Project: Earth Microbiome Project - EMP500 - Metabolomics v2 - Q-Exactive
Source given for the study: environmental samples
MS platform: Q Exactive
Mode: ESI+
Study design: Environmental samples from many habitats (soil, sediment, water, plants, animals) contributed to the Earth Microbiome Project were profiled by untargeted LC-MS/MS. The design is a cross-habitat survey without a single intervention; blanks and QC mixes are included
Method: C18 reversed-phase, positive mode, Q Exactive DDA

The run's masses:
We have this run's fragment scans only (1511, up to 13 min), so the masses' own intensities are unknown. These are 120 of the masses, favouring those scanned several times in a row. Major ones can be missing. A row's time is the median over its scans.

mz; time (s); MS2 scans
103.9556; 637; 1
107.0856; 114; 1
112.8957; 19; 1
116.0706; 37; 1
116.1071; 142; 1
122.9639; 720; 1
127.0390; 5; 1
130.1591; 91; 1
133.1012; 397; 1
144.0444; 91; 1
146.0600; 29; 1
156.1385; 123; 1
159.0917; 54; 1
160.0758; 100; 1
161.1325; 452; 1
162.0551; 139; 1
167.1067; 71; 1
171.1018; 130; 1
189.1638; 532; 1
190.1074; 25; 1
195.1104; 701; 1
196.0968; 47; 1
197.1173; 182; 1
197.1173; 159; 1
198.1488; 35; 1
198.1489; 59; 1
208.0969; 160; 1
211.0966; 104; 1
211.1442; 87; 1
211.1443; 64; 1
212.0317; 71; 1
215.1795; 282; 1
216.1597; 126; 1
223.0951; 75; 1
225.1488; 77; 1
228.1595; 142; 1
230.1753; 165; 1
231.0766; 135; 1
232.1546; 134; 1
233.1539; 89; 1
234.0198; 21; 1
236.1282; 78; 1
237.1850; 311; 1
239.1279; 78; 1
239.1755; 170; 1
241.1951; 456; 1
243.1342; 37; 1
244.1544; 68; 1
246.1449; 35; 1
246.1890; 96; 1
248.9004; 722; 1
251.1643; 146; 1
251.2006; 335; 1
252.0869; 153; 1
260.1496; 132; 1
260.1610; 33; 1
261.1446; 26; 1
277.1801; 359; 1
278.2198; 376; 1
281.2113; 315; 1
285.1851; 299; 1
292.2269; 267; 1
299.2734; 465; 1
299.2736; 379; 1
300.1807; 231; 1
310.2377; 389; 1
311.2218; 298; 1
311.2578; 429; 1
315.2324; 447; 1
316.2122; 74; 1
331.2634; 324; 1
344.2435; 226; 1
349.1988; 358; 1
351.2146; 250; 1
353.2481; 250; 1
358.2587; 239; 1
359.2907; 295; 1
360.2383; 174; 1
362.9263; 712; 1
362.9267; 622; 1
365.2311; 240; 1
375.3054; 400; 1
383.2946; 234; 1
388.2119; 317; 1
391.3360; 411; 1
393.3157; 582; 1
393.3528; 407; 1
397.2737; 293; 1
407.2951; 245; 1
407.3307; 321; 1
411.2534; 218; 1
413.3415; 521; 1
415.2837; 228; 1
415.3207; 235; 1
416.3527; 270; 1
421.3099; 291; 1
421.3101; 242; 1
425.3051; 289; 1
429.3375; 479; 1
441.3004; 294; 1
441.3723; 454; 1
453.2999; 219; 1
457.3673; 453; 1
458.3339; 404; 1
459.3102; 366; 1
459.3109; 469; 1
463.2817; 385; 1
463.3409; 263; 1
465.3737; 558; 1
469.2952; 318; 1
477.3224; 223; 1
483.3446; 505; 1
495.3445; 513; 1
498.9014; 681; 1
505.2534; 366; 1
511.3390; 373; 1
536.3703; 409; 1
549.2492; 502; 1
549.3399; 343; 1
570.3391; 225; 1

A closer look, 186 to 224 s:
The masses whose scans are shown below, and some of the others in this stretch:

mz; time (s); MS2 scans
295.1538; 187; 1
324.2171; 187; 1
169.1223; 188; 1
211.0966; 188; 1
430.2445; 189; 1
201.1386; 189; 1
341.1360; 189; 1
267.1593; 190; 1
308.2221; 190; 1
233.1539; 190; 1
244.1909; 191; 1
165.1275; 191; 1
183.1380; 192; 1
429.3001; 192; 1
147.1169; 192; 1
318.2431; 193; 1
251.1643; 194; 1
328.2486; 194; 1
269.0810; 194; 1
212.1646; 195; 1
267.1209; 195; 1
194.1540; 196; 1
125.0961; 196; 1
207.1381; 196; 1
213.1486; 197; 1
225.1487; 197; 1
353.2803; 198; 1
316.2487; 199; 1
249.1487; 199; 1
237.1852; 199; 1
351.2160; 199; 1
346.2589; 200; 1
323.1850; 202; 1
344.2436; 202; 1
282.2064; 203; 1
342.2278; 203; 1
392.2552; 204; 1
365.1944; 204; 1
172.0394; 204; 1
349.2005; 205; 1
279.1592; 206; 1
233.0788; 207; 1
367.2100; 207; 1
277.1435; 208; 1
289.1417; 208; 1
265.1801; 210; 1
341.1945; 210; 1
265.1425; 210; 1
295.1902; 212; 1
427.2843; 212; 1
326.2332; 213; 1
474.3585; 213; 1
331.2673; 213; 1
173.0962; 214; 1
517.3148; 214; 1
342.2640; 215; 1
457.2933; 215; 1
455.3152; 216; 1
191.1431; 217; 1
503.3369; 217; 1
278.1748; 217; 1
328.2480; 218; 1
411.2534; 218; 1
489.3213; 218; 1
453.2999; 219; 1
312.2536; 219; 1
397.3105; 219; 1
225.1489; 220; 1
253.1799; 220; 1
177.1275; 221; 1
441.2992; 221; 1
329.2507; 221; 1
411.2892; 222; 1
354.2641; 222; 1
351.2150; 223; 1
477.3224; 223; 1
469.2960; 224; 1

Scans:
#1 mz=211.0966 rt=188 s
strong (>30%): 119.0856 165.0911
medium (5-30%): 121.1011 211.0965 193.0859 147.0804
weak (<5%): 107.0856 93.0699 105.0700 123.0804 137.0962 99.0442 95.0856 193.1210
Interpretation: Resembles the [M+H]+ spectrum of a known compound (CC(C(=O)O)=C1CCC2(C)CCC(O)C(C)C2C1=O, m/z 267.1591); the precursor differs by -C4H8. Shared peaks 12, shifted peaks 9. Formula C11H14O4, [M+H]+. Treat the relationship as a lead only.
Peaks: 93.0699 C7H9+ | 95.0856 C7H11+ | 105.0700 C8H9+ | 107.0856 C8H11+ | 119.0856 C9H11+ (C2H4O4 lost) | 123.0804 C8H11O+ (C3H4O3 lost) | 137.0962 C9H13O+ (C2H2O3 lost) | 147.0804 C10H11O+ (CH2O2 + H2O lost) | 165.0911 C10H13O2+ (CH2O2 lost) | 193.0859 C11H13O3+ (H2O lost) | 211.0965 C11H15O4+ (precursor)

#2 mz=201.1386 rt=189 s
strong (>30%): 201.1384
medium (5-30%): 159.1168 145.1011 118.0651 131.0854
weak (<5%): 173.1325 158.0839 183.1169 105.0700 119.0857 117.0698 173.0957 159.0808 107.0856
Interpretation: Ion C13H17N2+, likely [M+H]+ of C13H16N2; structure open.
Peaks: 105.0700 C8H9+ (C5H8N2 lost) | 107.0856 C8H11+ (C5H6N2 lost) | 117.0698 C9H9+ (C4H8N2 lost) | 118.0651 C8H8N+ (C5H9N lost) | 119.0857 C9H11+ (C4H6N2 lost) | 158.0839 C10H10N2+• | 201.1384 C13H17N2+ (precursor)
Chance of each structure for C13H16N2 [M+H]+: 0.09 2-(2-methylpropyl)-5-phenyl-1H-imidazole, CC(C)Cc1ncc(-c2ccccc2)[nH]1 | 0.07 2-butyl-5-phenyl-1H-imidazole, CCCCc1ncc(-c2ccccc2)[nH]1 | 0.84 other

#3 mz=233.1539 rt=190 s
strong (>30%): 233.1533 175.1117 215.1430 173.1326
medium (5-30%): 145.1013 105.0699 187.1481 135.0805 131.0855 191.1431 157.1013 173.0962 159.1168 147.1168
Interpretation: The ion is C15H21O2+.
Peaks: 105.0699 C8H9+ | 135.0805 C9H11O+ (C6H10O lost) | 157.1013 C12H13+ (C3H8O2 lost) | 173.0962 C12H13O+ (C3H8O lost) | 173.1326 C13H17+ (C2H4O2 lost) | 175.1117 C12H15O+ (C3H6O lost) | 187.1481 C14H19+ (CH2O2 lost) | 191.1431 C13H19O+ (C2H2O lost) | 215.1430 C15H19O+ (H2O lost) | 233.1533 C15H21O2+ (precursor)

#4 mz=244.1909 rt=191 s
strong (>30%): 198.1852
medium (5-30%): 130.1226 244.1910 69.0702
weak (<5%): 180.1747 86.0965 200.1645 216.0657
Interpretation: Ion C13H26NO3+, likely [M+H]+ of C13H25NO3; structure open. Likely class: Carboxylic acids and derivatives.
Peaks: 69.0702 C5H9+ | 130.1226 C7H16NO+ | 180.1747 C12H22N+ (CH2O2 + H2O lost) | 198.1852 C12H24NO+ (CH2O2 lost) | 244.1910 C13H26NO3+ (precursor)

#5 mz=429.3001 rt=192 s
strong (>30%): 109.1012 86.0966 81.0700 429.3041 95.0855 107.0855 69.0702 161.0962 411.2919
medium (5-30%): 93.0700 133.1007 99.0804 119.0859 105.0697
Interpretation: By mass alone: 119.0859 C9H11+, 109.1012 C8H13+, 107.0855 C8H11+, 105.0697 C8H9+, 99.0804 C6H11O+, 95.0855 C7H11+, 93.0700 C7H9+, 86.0966 C5H12N+, 81.0700 C6H9+, 69.0702 C5H9+. Commonly read as 86.0966 (leucine or isoleucine immonium), though other structures fit. No confident formula. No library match.

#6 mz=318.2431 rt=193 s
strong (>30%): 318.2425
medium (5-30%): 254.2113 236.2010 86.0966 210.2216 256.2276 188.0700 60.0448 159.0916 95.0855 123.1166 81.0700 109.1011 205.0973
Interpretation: Ion formula probably C20H32NO2+.
Peaks: 60.0448 C2H6NO+ | 81.0700 C6H9+ | 86.0966 C5H12N+ | 95.0855 C7H11+ | 109.1011 C8H13+ | 210.2216 C14H28N+ | 236.2010 C15H26NO+ (C5H6O lost) | 254.2113 C15H28NO2+ (C5H4 lost) | 318.2425 C20H32NO2+ (precursor)
Chance of each structure for C20H28O2 [M+NH4]+: 0.14 Villosin, C=C1CCC2C(C)(C)CCCC2(C)C1C=CC1=CCOC1=O | 0.86 other

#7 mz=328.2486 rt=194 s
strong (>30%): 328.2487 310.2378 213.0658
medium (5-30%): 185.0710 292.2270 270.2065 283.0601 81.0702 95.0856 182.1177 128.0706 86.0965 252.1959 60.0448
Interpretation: The ion is C18H34NO4+.
Peaks: 60.0448 C2H6NO+ | 81.0702 C6H9+ | 86.0965 C5H12N+ | 95.0856 C7H11+ | 128.0706 C6H10NO2+ | 182.1177 C10H16NO2+ | 252.1959 C15H26NO2+ (C3H8O2 lost) | 270.2065 C15H28NO3+ (C3H6O lost) | 292.2270 C18H30NO2+ (2 H2O lost) | 310.2378 C18H32NO3+ (H2O lost) | 328.2487 C18H34NO4+ (precursor)

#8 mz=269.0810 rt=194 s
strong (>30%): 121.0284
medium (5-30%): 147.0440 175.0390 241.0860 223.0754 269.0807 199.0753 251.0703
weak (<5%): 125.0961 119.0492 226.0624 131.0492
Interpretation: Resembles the [M+H]+ spectrum of 2-Hydroxychalcone (O=C(C=Cc1ccccc1O)c1ccccc1, m/z 225.0910); the precursor differs by +CO2. (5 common, 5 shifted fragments) Likely C16H12O4, observed as [M+H]+. Most simply a carboxyl group added, position undetermined. The link is tentative.
Peaks: 119.0492 C8H7O+ | 121.0284 C7H5O2+ | 131.0492 C9H7O+ | 147.0440 C9H7O2+ | 175.0390 C10H7O3+ (C6H6O lost) | 223.0754 C15H11O2+ (CH2O2 lost) | 241.0860 C15H13O3+ (CO lost) | 251.0703 C16H11O3+ (H2O lost) | 269.0807 C16H13O4+ (precursor)

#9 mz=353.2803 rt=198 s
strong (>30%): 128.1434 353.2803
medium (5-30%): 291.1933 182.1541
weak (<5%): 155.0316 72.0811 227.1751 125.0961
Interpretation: Ion C20H37N2O3+, likely [M+H]+ of C20H36N2O3; structure open.
Peaks: 128.1434 C8H18N+ | 182.1541 C11H20NO+ | 353.2803 C20H37N2O3+ (precursor)

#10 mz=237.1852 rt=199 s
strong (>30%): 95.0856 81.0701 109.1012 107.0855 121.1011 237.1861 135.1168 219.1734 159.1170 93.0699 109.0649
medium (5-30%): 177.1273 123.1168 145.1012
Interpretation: The ion is C15H25O2+.
Peaks: 81.0701 C6H9+ | 93.0699 C7H9+ | 95.0856 C7H11+ | 107.0855 C8H11+ | 109.0649 C7H9O+ | 109.1012 C8H13+ | 177.1273 C12H17O+ (C3H8O lost) | 237.1861 C15H25O2+ (precursor)

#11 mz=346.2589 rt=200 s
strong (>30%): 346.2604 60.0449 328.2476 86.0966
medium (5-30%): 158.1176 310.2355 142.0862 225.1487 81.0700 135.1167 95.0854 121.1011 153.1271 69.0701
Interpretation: Ion C18H36NO5+, likely [M+H]+ of C18H35NO5; structure open.
Peaks: 60.0449 C2H6NO+ | 69.0701 C5H9+ | 81.0700 C6H9+ | 86.0966 C5H12N+ | 95.0854 C7H11+ | 142.0862 C7H12NO2+ | 153.1271 C10H17O+ | 158.1176 C8H16NO2+ | 328.2476 C18H34NO4+ (H2O lost) | 346.2604 C18H36NO5+ (precursor)

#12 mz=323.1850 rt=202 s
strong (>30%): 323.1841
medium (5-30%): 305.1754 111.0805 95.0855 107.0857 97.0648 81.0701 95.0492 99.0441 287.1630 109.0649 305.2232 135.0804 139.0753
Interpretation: Ion formula probably C18H27O5+.
Peaks: 81.0701 C6H9+ | 95.0492 C6H7O+ | 95.0855 C7H11+ | 97.0648 C6H9O+ | 99.0441 C5H7O2+ | 107.0857 C8H11+ | 109.0649 C7H9O+ | 111.0805 C7H11O+ | 135.0804 C9H11O+ | 139.0753 C8H11O2+ | 305.1754 C18H25O4+ (H2O lost) | 323.1841 C18H27O5+ (precursor)

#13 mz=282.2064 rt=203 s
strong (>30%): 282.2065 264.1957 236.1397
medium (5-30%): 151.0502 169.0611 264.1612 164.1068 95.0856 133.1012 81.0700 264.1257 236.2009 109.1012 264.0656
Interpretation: The ion is C16H28NO3+.
Peaks: 81.0700 C6H9+ | 95.0856 C7H11+ | 109.1012 C8H13+ | 164.1068 C10H14NO+ | 236.2009 C15H26NO+ (CH2O2 lost) | 264.1957 C16H26NO2+ (H2O lost) | 282.2065 C16H28NO3+ (precursor)

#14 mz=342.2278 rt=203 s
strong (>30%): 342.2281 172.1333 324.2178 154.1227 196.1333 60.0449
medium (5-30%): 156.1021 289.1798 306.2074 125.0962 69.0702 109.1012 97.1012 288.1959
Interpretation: Ion C18H32NO5+, likely [M+H]+ of C18H31NO5; structure open.
Peaks: 60.0449 C2H6NO+ | 69.0702 C5H9+ | 97.1012 C7H13+ | 109.1012 C8H13+ | 125.0962 C8H13O+ | 154.1227 C9H16NO+ | 156.1021 C8H14NO2+ | 172.1333 C9H18NO2+ | 196.1333 C11H18NO2+ | 288.1959 C18H26NO2+ (3 H2O lost) | 289.1798 C18H25O3+ (2 H2O + NH3 lost) | 306.2074 C18H28NO3+ (2 H2O lost) | 324.2178 C18H30NO4+ (H2O lost) | 342.2281 C18H32NO5+ (precursor)

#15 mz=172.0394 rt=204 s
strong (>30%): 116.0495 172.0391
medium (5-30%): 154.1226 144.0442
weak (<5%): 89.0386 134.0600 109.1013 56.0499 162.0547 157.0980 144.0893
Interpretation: Ion formula probably C10H6NO2+. The call may need more than this one scan.
Peaks: 89.0386 C7H5+ (C3HNO2 lost) | 116.0495 C8H6N+ (C2O2 lost) | 144.0442 C9H6NO+ (CO lost) | 172.0391 C10H6NO2+ (precursor)

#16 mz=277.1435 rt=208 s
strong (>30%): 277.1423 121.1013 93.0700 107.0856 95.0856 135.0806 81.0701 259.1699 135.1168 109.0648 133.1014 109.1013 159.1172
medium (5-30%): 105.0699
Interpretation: The ion is C16H21O4+.
Peaks: 81.0701 C6H9+ | 93.0700 C7H9+ | 95.0856 C7H11+ | 105.0699 C8H9+ | 107.0856 C8H11+ | 109.0648 C7H9O+ | 109.1013 C8H13+ | 135.0806 C9H11O+ | 277.1423 C16H21O4+ (precursor)

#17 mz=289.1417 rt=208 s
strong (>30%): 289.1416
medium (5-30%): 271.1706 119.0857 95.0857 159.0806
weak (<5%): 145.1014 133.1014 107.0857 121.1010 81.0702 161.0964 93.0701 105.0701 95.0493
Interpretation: Ion C15H22NaO4+, likely [M+Na]+ of C15H22O4; structure open.
Peaks: 81.0702 C6H9+ | 93.0701 C7H9+ | 95.0493 C6H7O+ | 95.0857 C7H11+ | 105.0701 C8H9+ | 107.0857 C8H11+ | 119.0857 C9H11+ | 159.0806 C11H11O+ | 161.0964 C11H13O+ | 289.1416 C15H22NaO4+ (precursor)

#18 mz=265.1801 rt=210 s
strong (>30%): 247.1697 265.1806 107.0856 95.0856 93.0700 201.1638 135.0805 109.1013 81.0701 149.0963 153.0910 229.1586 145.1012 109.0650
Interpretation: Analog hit: 12,15-dihydroxy-7-methyl-8-oxabicyclo[11.3.0]hexadeca-2,10-dien-9-one | CC1CCCC=CC2CC(O)CC2C(O)C=CC(=O)O1 | [M+H-H2O]+ | delta +2.0157 | +H2. 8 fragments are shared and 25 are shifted. Ion formula C16H25O3+. The link is tentative.
Peaks: 81.0701 C6H9+ | 93.0700 C7H9+ | 95.0856 C7H11+ | 107.0856 C8H11+ | 109.0650 C7H9O+ | 109.1013 C8H13+ | 135.0805 C9H11O+ | 149.0963 C10H13O+ | 153.0910 C9H13O2+ | 201.1638 C15H21+ (CH2O2 + H2O lost) | 229.1586 C16H21O+ (2 H2O lost) | 247.1697 C16H23O2+ (H2O lost) | 265.1806 C16H25O3+ (precursor)

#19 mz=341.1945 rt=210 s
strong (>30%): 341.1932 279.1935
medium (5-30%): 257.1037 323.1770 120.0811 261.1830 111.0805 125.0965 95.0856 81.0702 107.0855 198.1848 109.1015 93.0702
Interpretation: By mass alone: 125.0965 C8H13O+, 120.0811 C8H10N+, 111.0805 C7H11O+, 109.1015 C8H13+, 107.0855 C8H11+, 95.0856 C7H11+, 93.0702 C7H9+, 81.0702 C6H9+. Commonly read as 120.0811 (phenylalanine immonium), though other structures fit. No confident formula. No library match.

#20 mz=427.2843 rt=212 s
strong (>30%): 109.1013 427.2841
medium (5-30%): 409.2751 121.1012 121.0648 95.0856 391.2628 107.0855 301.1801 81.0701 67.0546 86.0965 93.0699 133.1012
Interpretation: The ion is C27H39O4+.
Peaks: 67.0546 C5H7+ | 81.0701 C6H9+ | 93.0699 C7H9+ | 95.0856 C7H11+ | 107.0855 C8H11+ | 109.1013 C8H13+ | 121.0648 C8H9O+ | 301.1801 C19H25O3+ | 391.2628 C27H35O2+ (2 H2O lost) | 409.2751 C27H37O3+ (H2O lost) | 427.2841 C27H39O4+ (precursor)

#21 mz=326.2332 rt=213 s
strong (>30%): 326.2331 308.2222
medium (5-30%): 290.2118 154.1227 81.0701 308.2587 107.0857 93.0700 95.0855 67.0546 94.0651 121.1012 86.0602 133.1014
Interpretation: The ion is C18H32NO4+.
Peaks: 67.0546 C5H7+ | 81.0701 C6H9+ | 86.0602 C4H8NO+ | 93.0700 C7H9+ | 94.0651 C6H8N+ | 95.0855 C7H11+ | 107.0857 C8H11+ | 154.1227 C9H16NO+ | 290.2118 C18H28NO2+ (2 H2O lost) | 308.2222 C18H30NO3+ (H2O lost) | 326.2331 C18H32NO4+ (precursor)

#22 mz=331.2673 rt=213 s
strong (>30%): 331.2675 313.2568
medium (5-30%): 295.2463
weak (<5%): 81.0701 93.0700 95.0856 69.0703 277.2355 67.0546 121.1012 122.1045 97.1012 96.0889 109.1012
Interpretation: Precursor loses H2O to 313.2568, 2 H2O to 295.2463. Tentative formulas, best first: C19H39O2S+ 0.58. Top candidate: [M+H]+ of C19H38O2S. If C19H39O2S+: assigned product ions: 313.2568 C19H37OS+, 295.2463 C19H35S+, 109.1012 C8H13+, 97.1012 C7H13+, 95.0856 C7H11+, 93.0700 C7H9+, 81.0701 C6H9+, 69.0703 C5H9+, 67.0546 C5H7+. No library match.

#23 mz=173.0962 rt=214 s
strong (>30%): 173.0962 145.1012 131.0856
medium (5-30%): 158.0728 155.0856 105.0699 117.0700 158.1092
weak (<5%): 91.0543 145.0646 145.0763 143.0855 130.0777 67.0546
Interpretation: The ion is C12H13O+.
Peaks: 67.0546 C5H7+ | 91.0543 C7H7+ (C5H6O lost) | 105.0699 C8H9+ (C4H4O lost) | 117.0700 C9H9+ (C3H4O lost) | 143.0855 C11H11+ (CH2O lost) | 145.0646 C10H9O+ (C2H4 lost) | 155.0856 C12H11+ (H2O lost) | 158.0728 C11H10O+• | 173.0962 C12H13O+ (precursor)

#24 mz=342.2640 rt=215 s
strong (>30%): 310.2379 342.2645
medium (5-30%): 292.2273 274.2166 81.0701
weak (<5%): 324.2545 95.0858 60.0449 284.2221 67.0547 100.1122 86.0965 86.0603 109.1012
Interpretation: The ion is C19H36NO4+.
Peaks: 81.0701 C6H9+ | 274.2166 C18H28NO+ | 292.2273 C18H30NO2+ | 310.2379 C18H32NO3+ (CH4O lost) | 342.2645 C19H36NO4+ (precursor)

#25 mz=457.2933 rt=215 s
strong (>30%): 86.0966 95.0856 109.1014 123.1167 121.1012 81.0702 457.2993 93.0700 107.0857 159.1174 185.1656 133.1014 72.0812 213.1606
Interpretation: By mass alone: 109.1014 C8H13+, 107.0857 C8H11+, 95.0856 C7H11+, 93.0700 C7H9+, 86.0966 C5H12N+, 81.0702 C6H9+, 72.0812 C4H10N+. Commonly read as 86.0966 (leucine or isoleucine immonium), though other structures fit. No confident formula. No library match.

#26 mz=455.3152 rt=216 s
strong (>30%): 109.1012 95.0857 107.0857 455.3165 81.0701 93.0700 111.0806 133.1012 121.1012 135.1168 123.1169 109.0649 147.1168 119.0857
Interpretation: By mass alone: 119.0857 C9H11+, 111.0806 C7H11O+, 109.1012 C8H13+, 109.0649 C7H9O+, 107.0857 C8H11+, 95.0857 C7H11+, 93.0700 C7H9+, 81.0701 C6H9+. No confident formula. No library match.

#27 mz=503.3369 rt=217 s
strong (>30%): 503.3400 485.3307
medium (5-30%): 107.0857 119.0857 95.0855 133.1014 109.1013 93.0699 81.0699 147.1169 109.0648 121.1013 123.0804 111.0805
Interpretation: By mass alone: 123.0804 C8H11O+, 119.0857 C9H11+, 111.0805 C7H11O+, 109.1013 C8H13+, 109.0648 C7H9O+, 107.0857 C8H11+, 95.0855 C7H11+, 93.0699 C7H9+, 81.0699 C6H9+. No confident formula. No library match.

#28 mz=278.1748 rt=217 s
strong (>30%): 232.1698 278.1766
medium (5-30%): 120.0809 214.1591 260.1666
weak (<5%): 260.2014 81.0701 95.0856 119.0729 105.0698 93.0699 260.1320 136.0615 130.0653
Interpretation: Ion C16H24NO3+, likely [M+H]+ of C16H23NO3; structure open. Likely class: Carboxylic acids and derivatives.
Peaks: 120.0809 C8H10N+ | 214.1591 C15H20N+ (CH2O2 + H2O lost) | 232.1698 C15H22NO+ (CH2O2 lost) | 278.1766 C16H24NO3+ (precursor)
Chance of each structure for C16H23NO3 [M+H]+: 0.18 CCCCCC(=O)CNC(Cc1ccccc1)C(=O)O (in silico) | 0.82 other

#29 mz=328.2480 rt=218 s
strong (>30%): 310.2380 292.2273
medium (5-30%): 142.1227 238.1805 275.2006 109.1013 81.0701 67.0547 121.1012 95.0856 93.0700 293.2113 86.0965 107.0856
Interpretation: The ion is C18H34NO4+.
Peaks: 67.0547 C5H7+ | 81.0701 C6H9+ | 86.0965 C5H12N+ | 93.0700 C7H9+ | 95.0856 C7H11+ | 107.0856 C8H11+ | 109.1013 C8H13+ | 142.1227 C8H16NO+ | 238.1805 C14H24NO2+ (C4H10O2 lost) | 275.2006 C18H27O2+ (2 H2O + NH3 lost) | 292.2273 C18H30NO2+ (2 H2O lost) | 293.2113 C18H29O3+ (H2O + NH3 lost) | 310.2380 C18H32NO3+ (H2O lost)

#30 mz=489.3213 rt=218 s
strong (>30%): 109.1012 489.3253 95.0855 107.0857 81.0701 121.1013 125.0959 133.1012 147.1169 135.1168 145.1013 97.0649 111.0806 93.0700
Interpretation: By mass alone: 125.0959 C8H13O+, 111.0806 C7H11O+, 109.1012 C8H13+, 107.0857 C8H11+, 97.0649 C6H9O+, 95.0855 C7H11+, 93.0700 C7H9+, 81.0701 C6H9+. No confident formula. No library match.

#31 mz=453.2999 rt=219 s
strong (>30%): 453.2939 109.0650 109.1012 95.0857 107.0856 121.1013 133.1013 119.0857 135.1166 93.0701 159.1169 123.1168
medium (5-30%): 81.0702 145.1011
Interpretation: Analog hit: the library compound | CC1(C(=O)O)CCC2(C)CCC3(C)C(=C2C1)CC(=O)C1C2(C)CCC(=O)C(C)(C)C2CCC13C | [M+H]+ | delta -16.0313 | -CH4. (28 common, 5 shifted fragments) So [M+H]+ of C29H40O4. The link is tentative.
Peaks: 81.0702 C6H9+ | 93.0701 C7H9+ | 95.0857 C7H11+ | 107.0856 C8H11+ | 109.0650 C7H9O+ | 109.1012 C8H13+ | 119.0857 C9H11+

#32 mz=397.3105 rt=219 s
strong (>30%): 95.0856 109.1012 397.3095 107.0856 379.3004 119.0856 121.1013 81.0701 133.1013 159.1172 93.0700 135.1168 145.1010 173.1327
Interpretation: Level 3: related to the [M+H-H2O]+ ion of enoxolone, CC1(C(=O)O)CCC2(C)CCC3(C)C(=CC(=O)C4C5(C)CCC(O)C(C)(C)C5CCC43C)C2C1, with -C3H4O (-56.0262 Da). (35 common, 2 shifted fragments) That gives C27H41O2+. The link is tentative.
Peaks: 81.0701 C6H9+ | 93.0700 C7H9+ | 95.0856 C7H11+ | 107.0856 C8H11+ | 109.1012 C8H13+ | 119.0856 C9H11+ | 173.1327 C13H17+ | 379.3004 C27H39O+ (H2O lost) | 397.3095 C27H41O2+ (precursor)

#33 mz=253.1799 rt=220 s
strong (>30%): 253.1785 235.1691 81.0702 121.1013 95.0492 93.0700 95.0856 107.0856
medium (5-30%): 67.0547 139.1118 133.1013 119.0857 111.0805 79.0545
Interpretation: Ion C15H25O3+, likely [M+H]+ of C15H24O3; structure open.
Peaks: 67.0547 C5H7+ | 79.0545 C6H7+ | 81.0702 C6H9+ | 93.0700 C7H9+ | 95.0492 C6H7O+ | 95.0856 C7H11+ | 107.0856 C8H11+ | 111.0805 C7H11O+ | 119.0857 C9H11+ | 139.1118 C9H15O+ | 235.1691 C15H23O2+ (H2O lost) | 253.1785 C15H25O3+ (precursor)

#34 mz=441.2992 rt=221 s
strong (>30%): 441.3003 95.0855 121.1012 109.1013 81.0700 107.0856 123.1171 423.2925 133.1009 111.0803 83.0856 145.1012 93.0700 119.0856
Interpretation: The ion is C28H41O4+.
Peaks: 81.0700 C6H9+ | 83.0856 C6H11+ | 93.0700 C7H9+ | 95.0855 C7H11+ | 107.0856 C8H11+ | 109.1013 C8H13+ | 111.0803 C7H11O+ | 119.0856 C9H11+ | 441.3003 C28H41O4+ (precursor)

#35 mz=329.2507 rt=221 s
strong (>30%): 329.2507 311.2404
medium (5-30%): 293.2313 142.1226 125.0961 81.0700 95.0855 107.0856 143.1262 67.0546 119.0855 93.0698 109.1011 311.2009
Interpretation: Ion formula probably C18H34NO4+. The selected precursor is its M+1 isotope peak.

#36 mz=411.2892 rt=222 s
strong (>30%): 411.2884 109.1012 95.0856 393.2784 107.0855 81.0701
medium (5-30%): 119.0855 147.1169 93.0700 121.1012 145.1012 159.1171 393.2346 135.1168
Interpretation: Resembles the [M+H-H2O]+ spectrum of enoxolone (CC1(C(=O)O)CCC2(C)CCC3(C)C(=CC(=O)C4C5(C)CCC(O)C(C)(C)C5CCC43C)C2C1, m/z 453.3363); the precursor differs by -C3H6. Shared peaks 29, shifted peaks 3. Ion formula C27H39O3+. Treat the relationship as a lead only.
Peaks: 81.0701 C6H9+ | 93.0700 C7H9+ | 95.0856 C7H11+ | 107.0855 C8H11+ | 109.1012 C8H13+ | 119.0855 C9H11+ | 393.2784 C27H37O2+ (H2O lost) | 411.2884 C27H39O3+ (precursor)

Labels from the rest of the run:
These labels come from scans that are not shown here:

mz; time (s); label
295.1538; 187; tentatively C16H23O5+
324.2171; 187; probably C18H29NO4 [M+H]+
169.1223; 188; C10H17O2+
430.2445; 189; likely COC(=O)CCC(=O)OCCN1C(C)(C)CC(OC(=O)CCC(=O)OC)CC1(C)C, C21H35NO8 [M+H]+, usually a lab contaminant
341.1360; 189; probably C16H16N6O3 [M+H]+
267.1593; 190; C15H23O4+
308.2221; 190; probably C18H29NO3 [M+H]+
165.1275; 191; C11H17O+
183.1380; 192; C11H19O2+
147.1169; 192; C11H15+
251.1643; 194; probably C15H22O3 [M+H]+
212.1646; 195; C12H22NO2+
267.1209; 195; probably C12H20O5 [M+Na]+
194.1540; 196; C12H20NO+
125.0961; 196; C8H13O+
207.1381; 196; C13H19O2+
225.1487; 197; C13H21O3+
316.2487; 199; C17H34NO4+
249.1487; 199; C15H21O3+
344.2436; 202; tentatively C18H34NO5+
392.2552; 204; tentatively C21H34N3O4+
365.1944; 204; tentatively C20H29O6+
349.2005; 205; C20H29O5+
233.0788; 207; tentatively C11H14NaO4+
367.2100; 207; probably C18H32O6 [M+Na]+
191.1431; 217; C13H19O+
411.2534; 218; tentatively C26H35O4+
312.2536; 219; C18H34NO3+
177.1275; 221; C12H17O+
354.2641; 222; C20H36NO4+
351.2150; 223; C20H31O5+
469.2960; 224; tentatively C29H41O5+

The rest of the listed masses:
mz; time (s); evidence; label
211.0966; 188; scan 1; probably C11H14O4 [M+H]+
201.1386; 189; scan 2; probably C13H16N2 [M+H]+
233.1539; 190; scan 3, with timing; probably [M+H-H2O]+ of the molecule that gives 251.1643 (C15H22O3)
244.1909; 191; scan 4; probably C13H25NO3 [M+H]+
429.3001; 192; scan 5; unlabelled
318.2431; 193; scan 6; tentatively C20H32NO2+
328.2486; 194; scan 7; C18H34NO4+
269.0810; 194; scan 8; probably C16H12O4 [M+H]+
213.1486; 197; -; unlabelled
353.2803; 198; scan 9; probably C20H36N2O3 [M+H]+
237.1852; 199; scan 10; C15H25O2+
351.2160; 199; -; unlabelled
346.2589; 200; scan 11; probably C18H35NO5 [M+H]+
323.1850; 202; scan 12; tentatively C18H27O5+
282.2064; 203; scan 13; C16H28NO3+
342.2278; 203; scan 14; probably C18H31NO5 [M+H]+
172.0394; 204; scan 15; tentatively C10H6NO2+
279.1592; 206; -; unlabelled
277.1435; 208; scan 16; C16H21O4+
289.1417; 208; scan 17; probably C15H22O4 [M+Na]+
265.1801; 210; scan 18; C16H25O3+
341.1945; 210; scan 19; unlabelled
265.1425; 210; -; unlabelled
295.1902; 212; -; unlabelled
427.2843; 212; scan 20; C27H39O4+
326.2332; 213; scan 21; C18H32NO4+
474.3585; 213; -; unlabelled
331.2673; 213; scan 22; unlabelled
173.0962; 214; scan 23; C12H13O+
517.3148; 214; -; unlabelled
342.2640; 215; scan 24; C19H36NO4+
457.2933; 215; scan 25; unlabelled
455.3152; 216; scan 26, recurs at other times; unlabelled (perhaps background, or a peak's tail)
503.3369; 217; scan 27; unlabelled
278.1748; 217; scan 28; probably C16H23NO3 [M+H]+
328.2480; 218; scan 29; C18H34NO4+
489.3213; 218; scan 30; unlabelled
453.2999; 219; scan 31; probably C29H40O4 [M+H]+
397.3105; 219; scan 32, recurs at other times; C27H41O2+ (perhaps background, or a peak's tail)
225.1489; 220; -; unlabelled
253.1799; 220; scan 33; probably C15H24O3 [M+H]+
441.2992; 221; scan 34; C28H41O4+
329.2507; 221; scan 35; perhaps an isotope peak of C18H34NO4+
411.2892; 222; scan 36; C27H39O3+
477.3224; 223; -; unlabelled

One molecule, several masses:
- At 194 s, 2 masses probably come from one molecule, C15H22O3: 251.1643 [M+H]+ and 233.1539 [M+H-H2O]+.